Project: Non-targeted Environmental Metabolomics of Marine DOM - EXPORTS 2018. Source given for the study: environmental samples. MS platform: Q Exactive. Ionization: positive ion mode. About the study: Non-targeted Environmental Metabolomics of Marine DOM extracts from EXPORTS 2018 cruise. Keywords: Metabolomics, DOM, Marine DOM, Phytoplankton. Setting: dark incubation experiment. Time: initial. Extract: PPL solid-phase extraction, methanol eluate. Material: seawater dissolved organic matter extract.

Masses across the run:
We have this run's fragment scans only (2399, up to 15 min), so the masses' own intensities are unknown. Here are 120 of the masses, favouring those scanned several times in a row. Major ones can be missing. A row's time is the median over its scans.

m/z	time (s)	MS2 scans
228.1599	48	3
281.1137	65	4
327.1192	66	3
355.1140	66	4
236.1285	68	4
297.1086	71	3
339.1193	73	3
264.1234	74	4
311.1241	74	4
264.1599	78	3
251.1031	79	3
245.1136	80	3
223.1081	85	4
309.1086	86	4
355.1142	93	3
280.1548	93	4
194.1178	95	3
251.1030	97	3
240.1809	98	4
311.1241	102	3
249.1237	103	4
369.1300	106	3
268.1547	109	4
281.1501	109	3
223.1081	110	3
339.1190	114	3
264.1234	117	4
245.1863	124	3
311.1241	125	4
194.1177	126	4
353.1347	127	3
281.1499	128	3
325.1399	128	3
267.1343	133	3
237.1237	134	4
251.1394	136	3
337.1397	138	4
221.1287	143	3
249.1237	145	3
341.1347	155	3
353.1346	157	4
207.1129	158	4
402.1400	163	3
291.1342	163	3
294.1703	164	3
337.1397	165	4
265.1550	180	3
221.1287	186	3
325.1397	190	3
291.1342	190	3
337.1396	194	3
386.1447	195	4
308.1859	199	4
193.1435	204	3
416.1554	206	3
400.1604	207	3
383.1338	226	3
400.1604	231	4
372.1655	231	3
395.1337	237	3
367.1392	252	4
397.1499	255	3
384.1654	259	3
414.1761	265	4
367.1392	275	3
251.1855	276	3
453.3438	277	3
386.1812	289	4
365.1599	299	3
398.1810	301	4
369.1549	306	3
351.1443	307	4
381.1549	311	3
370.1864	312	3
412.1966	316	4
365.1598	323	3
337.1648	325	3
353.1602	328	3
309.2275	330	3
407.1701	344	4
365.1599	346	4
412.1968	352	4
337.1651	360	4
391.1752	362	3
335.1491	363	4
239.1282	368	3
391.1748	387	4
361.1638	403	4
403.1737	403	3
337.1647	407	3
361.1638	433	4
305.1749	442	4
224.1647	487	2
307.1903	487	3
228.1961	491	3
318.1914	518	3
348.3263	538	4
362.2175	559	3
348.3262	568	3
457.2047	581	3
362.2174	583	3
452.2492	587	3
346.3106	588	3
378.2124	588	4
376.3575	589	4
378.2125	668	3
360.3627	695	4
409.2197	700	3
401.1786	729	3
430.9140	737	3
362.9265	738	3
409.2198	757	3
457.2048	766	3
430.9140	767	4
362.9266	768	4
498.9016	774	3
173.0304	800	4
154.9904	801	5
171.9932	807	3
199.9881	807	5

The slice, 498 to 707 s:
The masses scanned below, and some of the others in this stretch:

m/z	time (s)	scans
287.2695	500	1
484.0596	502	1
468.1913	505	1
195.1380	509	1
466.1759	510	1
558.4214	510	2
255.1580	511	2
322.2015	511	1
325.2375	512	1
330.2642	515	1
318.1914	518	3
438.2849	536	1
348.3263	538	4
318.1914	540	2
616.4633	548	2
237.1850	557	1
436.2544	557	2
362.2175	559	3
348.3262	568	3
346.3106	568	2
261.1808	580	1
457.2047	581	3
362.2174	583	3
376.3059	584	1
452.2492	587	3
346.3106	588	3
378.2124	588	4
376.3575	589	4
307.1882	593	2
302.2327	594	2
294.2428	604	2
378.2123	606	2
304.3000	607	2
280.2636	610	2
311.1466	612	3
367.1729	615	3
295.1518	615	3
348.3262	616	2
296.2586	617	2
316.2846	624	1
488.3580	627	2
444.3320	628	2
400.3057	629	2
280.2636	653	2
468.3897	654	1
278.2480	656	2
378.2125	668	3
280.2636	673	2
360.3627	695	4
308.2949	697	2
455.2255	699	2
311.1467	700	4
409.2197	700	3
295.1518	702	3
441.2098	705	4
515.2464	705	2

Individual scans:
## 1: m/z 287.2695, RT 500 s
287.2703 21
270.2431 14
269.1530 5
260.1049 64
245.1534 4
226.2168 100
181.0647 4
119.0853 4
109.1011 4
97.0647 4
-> Best ion formula, uncertain: C16H35N2O2+. The call may need more than this one scan. (p = 0.58).
Annotated peaks:
- 287.2703: C16H35N2O2+ precursor
- 270.2431: C16H32NO2+ loss of NH3
- 226.2168: C14H28NO+ loss of C2H7NO
- 119.0853: C9H11+
- 97.0647: C6H9O+
Ranked candidates for C16H34N2O2 [M+H]+:
- N-[2-(2-hydroxyethylamino)ethyl]dodecanamide, CCCCCCCCCCCC(=O)NCCNCCO, p=0.25
- other, p=0.75

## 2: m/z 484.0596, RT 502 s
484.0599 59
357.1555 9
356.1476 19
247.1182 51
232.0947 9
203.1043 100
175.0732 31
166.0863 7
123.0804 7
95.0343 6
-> Fragments with one fitting formula: 166.0863 C9H12NO2+. No confident formula. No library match.

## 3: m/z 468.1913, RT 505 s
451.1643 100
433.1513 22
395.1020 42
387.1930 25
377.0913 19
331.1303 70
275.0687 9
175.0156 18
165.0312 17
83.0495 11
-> Mass differences fit NH3 to 451.1643. Fragments with one fitting formula: 83.0495 C5H7O+. No confident formula. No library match.

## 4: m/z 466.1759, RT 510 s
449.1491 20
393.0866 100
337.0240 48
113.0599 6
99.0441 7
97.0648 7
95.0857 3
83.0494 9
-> Mass differences fit NH3 to 449.1491. Tentative formulas, best first: C28H24N3O4+, score 0.63. If right, neutral C28H23N3O4, [M+H]+. If C28H24N3O4+: fragments: 449.1491 C28H21N2O4+, 393.0866 C24H13N2O4+, 113.0599 C6H9O2+, 99.0441 C5H7O2+, 97.0648 C6H9O+, 83.0494 C5H7O+. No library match.

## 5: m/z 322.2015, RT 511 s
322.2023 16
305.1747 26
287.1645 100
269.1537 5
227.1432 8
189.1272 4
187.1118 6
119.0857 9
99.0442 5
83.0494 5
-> Level 3: related to the [M+NH4]+ ion of Psilostachyin B, C=C1C(=O)OC2C1CCC(C)=C1CCC(=O)OC12C, with +C3H6 (+42.0470 Da). Formula C18H24O4, [M+NH4]+. The scaffold is a hypothesis.
Annotated peaks:
- 322.2023: C18H28NO4+ precursor
- 305.1747: C18H25O4+ loss of NH3
- 287.1645: C18H23O3+ loss of H2O + NH3
- 269.1537: C18H21O2+ loss of 2 H2O + NH3
- 227.1432: C16H19O+
- 189.1272: C13H17O+ loss of C5H11NO3
- 187.1118: C13H15O+ loss of C5H13NO3
- 119.0857: C9H11+

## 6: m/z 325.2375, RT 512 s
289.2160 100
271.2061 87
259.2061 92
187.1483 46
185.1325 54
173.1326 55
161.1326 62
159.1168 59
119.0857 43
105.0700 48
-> Ion formula C19H33O4+; adduct and structure open. (p = 0.99).
Annotated peaks:
- 289.2160: C19H29O2+ loss of 2 H2O
- 271.2061: C19H27O+ loss of 3 H2O
- 259.2061: C18H27O+
- 173.1326: C13H17+
- 161.1326: C12H17+ loss of C7H16O4
- 159.1168: C12H15+
- 119.0857: C9H11+
- 105.0700: C8H9+

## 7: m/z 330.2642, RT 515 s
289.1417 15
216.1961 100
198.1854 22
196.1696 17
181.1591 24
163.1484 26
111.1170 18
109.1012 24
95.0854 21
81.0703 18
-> Ion formula C18H36NO4+; adduct and structure open. (p = 1.00).
Annotated peaks:
- 216.1961: C12H26NO2+ loss of C6H10O2
- 198.1854: C12H24NO+ loss of C6H12O3
- 196.1696: C12H22NO+ loss of C6H14O3
- 181.1591: C12H21O+ loss of C6H15NO3
- 163.1484: C12H19+
- 111.1170: C8H15+
- 109.1012: C8H13+
- 95.0854: C7H11+
- 81.0703: C6H9+

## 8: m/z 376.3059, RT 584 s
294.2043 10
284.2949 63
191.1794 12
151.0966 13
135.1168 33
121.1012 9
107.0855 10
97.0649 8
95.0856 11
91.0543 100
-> Ion formula C20H42NO5+; adduct and structure open. This scan alone may not settle the call. (p = 0.91).
Annotated peaks:
- 284.2949: C18H38NO+ loss of C2H4O4
- 191.1794: C14H23+
- 151.0966: C6H15O4+
- 135.1168: C10H15+
- 121.1012: C9H13+
- 107.0855: C8H11+
- 97.0649: C6H9O+
- 95.0856: C7H11+
- 91.0543: C7H7+

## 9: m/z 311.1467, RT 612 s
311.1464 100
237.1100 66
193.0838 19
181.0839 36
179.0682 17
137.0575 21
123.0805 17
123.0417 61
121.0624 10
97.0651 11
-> C14H24NaO6+; most likely C14H24O6 as [M+Na]+. No structure assigned. (p = 0.85).
Annotated peaks:
- 311.1464: C14H24NaO6+ precursor
- 237.1100: C11H18NaO4+ loss of C3H6O2
- 193.0838: C9H14NaO3+ loss of C5H10O3
- 181.0839: C8H14NaO3+ loss of C6H10O3
- 179.0682: C8H12NaO3+ loss of C6H12O3
- 137.0575: C6H10NaO2+ loss of C8H14O4
- 123.0417: C5H8NaO2+ loss of C9H16O4
- 121.0624: C6H10NaO+ loss of C8H14O5
- 97.0651: C6H9O+

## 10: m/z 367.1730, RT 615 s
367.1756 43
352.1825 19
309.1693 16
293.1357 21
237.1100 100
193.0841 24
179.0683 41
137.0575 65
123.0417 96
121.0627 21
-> Best ion formula, uncertain: C17H28NaO7+. (p = 0.76).
Annotated peaks:
- 367.1756: C17H28NaO7+ precursor
- 309.1693: C17H25O5+
- 293.1357: C14H22NaO5+ loss of C3H6O2
- 237.1100: C11H18NaO4+ loss of C6H10O3
- 193.0841: C9H14NaO3+ loss of C8H14O4
- 179.0683: C8H12NaO3+ loss of C9H16O4
- 137.0575: C6H10NaO2+
- 123.0417: C5H8NaO2+
- 121.0627: C6H10NaO+

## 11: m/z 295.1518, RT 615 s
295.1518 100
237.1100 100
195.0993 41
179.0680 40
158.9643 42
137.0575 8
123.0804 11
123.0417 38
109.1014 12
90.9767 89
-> Best ion formula, uncertain: C14H24NaO5+. (p = 0.58).
Annotated peaks:
- 295.1518: C14H24NaO5+ precursor
- 237.1100: C11H18NaO4+ loss of C3H6O
- 195.0993: C9H16NaO3+ loss of C5H8O2
- 179.0680: C8H12NaO3+ loss of C6H12O2
- 137.0575: C6H10NaO2+ loss of C8H14O3
- 123.0417: C5H8NaO2+ loss of C9H16O3
- 109.1014: C8H13+ loss of C6H11NaO5

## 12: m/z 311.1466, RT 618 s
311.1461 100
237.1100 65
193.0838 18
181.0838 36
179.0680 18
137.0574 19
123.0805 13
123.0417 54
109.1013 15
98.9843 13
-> C14H24NaO6+; most likely C14H24O6 as [M+Na]+. No structure assigned. (p = 0.84).
Annotated peaks:
- 311.1461: C14H24NaO6+ precursor
- 237.1100: C11H18NaO4+ loss of C3H6O2
- 193.0838: C9H14NaO3+ loss of C5H10O3
- 181.0838: C8H14NaO3+ loss of C6H10O3
- 179.0680: C8H12NaO3+ loss of C6H12O3
- 137.0574: C6H10NaO2+ loss of C8H14O4
- 123.0417: C5H8NaO2+ loss of C9H16O4
- 109.1013: C8H13+

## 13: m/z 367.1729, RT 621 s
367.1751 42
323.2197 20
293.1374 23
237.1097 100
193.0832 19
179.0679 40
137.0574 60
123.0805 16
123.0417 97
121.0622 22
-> C17H28NaO7+; most likely C17H28O7 as [M+Na]+. No structure assigned. (p = 0.83).
Annotated peaks:
- 367.1751: C17H28NaO7+ precursor
- 237.1097: C11H18NaO4+ loss of C6H10O3
- 193.0832: C9H14NaO3+ loss of C8H14O4
- 179.0679: C8H12NaO3+ loss of C9H16O4
- 137.0574: C6H10NaO2+
- 123.0417: C5H8NaO2+
- 121.0622: C6H10NaO+

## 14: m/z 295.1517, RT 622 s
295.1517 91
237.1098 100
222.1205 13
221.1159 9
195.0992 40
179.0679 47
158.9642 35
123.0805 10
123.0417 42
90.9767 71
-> Best ion formula, uncertain: C14H24NaO5+. (p = 0.58).
Annotated peaks:
- 295.1517: C14H24NaO5+ precursor
- 237.1098: C11H18NaO4+ loss of C3H6O
- 221.1159: C11H18NaO3+ loss of C3H6O2
- 195.0992: C9H16NaO3+ loss of C5H8O2
- 179.0679: C8H12NaO3+ loss of C6H12O2
- 123.0417: C5H8NaO2+ loss of C9H16O3

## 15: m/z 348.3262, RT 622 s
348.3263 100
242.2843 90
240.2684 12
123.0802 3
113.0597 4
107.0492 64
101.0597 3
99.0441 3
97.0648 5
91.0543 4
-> C23H42NO+; most likely C23H42NO as [M]+. No structure assigned. (p = 0.71).
Annotated peaks:
- 348.3263: C23H42NO+ precursor
- 242.2843: C16H36N+ loss of C7H6O
- 240.2684: C16H34N+ loss of C7H8O
- 107.0492: C7H7O+
- 97.0648: C6H9O+
- 91.0543: C7H7+

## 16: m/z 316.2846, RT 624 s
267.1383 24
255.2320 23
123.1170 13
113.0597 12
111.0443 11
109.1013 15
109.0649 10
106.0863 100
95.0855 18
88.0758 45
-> Ion formula C18H38NO3+; adduct and structure open. (p = 0.98).
Annotated peaks:
- 255.2320: C16H31O2+ loss of C2H7NO
- 123.1170: C9H15+
- 113.0597: C6H9O2+
- 111.0443: C6H7O2+
- 109.1013: C8H13+
- 109.0649: C7H9O+
- 106.0863: C4H12NO2+
- 95.0855: C7H11+
- 88.0758: C4H10NO+

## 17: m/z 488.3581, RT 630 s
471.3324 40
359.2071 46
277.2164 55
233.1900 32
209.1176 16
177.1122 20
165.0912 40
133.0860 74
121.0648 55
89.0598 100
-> [M+NH4]+ of C26H46O7; best candidate, uncertain: CC(C)(C)CC(C)(C)c1ccc(OCCOCCOCCOCCOCCOCCO)cc1. (p = 0.51). Class: Benzene and substituted derivatives.
Annotated peaks:
- 471.3324: C26H47O7+ loss of NH3
- 359.2071: C18H31O7+ loss of C8H19N
- 233.1900: C16H25O+
- 209.1176: C12H17O3+
- 165.0912: C10H13O2+
- 121.0648: C8H9O+
Ranked candidates for C26H46O7 [M+NH4]+:
- CC(C)(C)CC(C)(C)c1ccc(OCCOCCOCCOCCOCCOCCO)cc1, p=0.51
- other, p=0.49

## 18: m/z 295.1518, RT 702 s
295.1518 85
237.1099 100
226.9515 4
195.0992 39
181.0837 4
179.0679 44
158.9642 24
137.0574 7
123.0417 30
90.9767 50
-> Best ion formula, uncertain: C14H24NaO5+. (p = 0.58).
Annotated peaks:
- 295.1518: C14H24NaO5+ precursor
- 237.1099: C11H18NaO4+ loss of C3H6O
- 195.0992: C9H16NaO3+ loss of C5H8O2
- 179.0679: C8H12NaO3+ loss of C6H12O2
- 137.0574: C6H10NaO2+ loss of C8H14O3
- 123.0417: C5H8NaO2+ loss of C9H16O3

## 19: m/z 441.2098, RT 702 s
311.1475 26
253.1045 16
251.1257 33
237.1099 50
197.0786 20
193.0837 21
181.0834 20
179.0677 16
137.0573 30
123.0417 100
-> C20H34NaO9+; most likely C20H34O9 as [M+Na]+. No structure assigned. (p = 0.88).
Annotated peaks:
- 311.1475: C14H24NaO6+ loss of C6H10O3
- 253.1045: C11H18NaO5+ loss of C9H16O4
- 251.1257: C12H20NaO4+ loss of C8H14O5
- 237.1099: C11H18NaO4+
- 197.0786: C8H14NaO4+
- 193.0837: C9H14NaO3+
- 181.0834: C8H14NaO3+
- 179.0677: C8H12NaO3+
- 137.0573: C6H10NaO2+
- 123.0417: C5H8NaO2+

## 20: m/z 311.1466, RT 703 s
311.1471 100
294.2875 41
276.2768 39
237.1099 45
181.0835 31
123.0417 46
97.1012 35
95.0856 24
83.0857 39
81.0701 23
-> C14H24NaO6+; most likely C14H24O6 as [M+Na]+. No structure assigned. This scan alone may not settle the call. (p = 0.81).
Annotated peaks:
- 311.1471: C14H24NaO6+ precursor
- 237.1099: C11H18NaO4+ loss of C3H6O2
- 181.0835: C8H14NaO3+ loss of C6H10O3
- 123.0417: C5H8NaO2+ loss of C9H16O4
- 97.1012: C7H13+
- 95.0856: C7H11+
- 83.0857: C6H11+
- 81.0701: C6H9+

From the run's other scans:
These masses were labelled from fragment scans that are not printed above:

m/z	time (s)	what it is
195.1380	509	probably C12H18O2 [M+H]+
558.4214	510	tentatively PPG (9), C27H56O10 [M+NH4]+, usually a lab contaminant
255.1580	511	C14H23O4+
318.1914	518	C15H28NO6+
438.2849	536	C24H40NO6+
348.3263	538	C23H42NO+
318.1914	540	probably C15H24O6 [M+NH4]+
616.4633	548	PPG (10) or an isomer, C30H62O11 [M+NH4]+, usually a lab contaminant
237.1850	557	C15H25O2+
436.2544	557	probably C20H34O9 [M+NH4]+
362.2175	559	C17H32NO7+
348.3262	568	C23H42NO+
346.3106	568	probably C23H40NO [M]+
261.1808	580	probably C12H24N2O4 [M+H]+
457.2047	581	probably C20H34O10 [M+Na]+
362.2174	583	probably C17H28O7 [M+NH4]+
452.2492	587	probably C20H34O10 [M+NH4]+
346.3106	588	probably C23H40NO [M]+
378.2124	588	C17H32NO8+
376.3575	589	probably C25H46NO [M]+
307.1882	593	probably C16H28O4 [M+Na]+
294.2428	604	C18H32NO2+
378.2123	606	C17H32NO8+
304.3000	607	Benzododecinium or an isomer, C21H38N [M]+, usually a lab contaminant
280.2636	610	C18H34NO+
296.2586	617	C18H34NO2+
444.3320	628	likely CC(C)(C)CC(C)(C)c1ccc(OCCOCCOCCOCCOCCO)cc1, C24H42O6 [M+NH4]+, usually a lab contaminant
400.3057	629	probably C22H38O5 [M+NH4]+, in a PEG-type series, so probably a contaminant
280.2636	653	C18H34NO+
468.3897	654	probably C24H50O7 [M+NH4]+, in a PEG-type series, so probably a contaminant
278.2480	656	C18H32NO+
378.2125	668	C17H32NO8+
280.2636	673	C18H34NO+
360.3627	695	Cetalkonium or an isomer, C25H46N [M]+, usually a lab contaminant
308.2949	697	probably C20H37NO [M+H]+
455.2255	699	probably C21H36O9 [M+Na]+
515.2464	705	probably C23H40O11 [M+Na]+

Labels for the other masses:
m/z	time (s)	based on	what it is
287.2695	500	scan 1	tentatively C16H35N2O2+
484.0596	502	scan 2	no label
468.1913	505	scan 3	no label
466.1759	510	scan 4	no label
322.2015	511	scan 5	probably C18H24O4 [M+NH4]+
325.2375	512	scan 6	C19H33O4+
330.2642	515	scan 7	C18H36NO4+
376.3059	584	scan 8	probably C20H42NO5+
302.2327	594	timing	probably [M+NH4]+ of the molecule that gives 307.1882 (C16H28O4)
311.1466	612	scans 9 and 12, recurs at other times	probably C14H24O6 [M+Na]+ (perhaps background, or a peak's tail)
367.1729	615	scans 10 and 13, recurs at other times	probably C17H28O7 [M+Na]+ (perhaps background, or a peak's tail)
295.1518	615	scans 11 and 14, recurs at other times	tentatively C14H24NaO5+ (perhaps background, or a peak's tail)
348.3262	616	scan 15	probably C23H42NO [M]+
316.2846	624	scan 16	C18H38NO3+
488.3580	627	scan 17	tentatively CC(C)(C)CC(C)(C)c1ccc(OCCOCCOCCOCCOCCOCCO)cc1, C26H46O7 [M+NH4]+, usually a lab contaminant
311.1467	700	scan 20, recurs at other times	probably C14H24O6 [M+Na]+ (perhaps background, or a peak's tail)
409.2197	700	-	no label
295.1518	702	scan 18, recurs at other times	tentatively C14H24NaO5+ (perhaps background, or a peak's tail)
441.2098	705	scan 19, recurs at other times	probably C20H34O9 [M+Na]+ (perhaps background, or a peak's tail)

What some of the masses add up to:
- At 593 s, 2 masses probably come from one molecule, C16H28O4: 307.1882 [M+Na]+ and 302.2327 [M+NH4]+.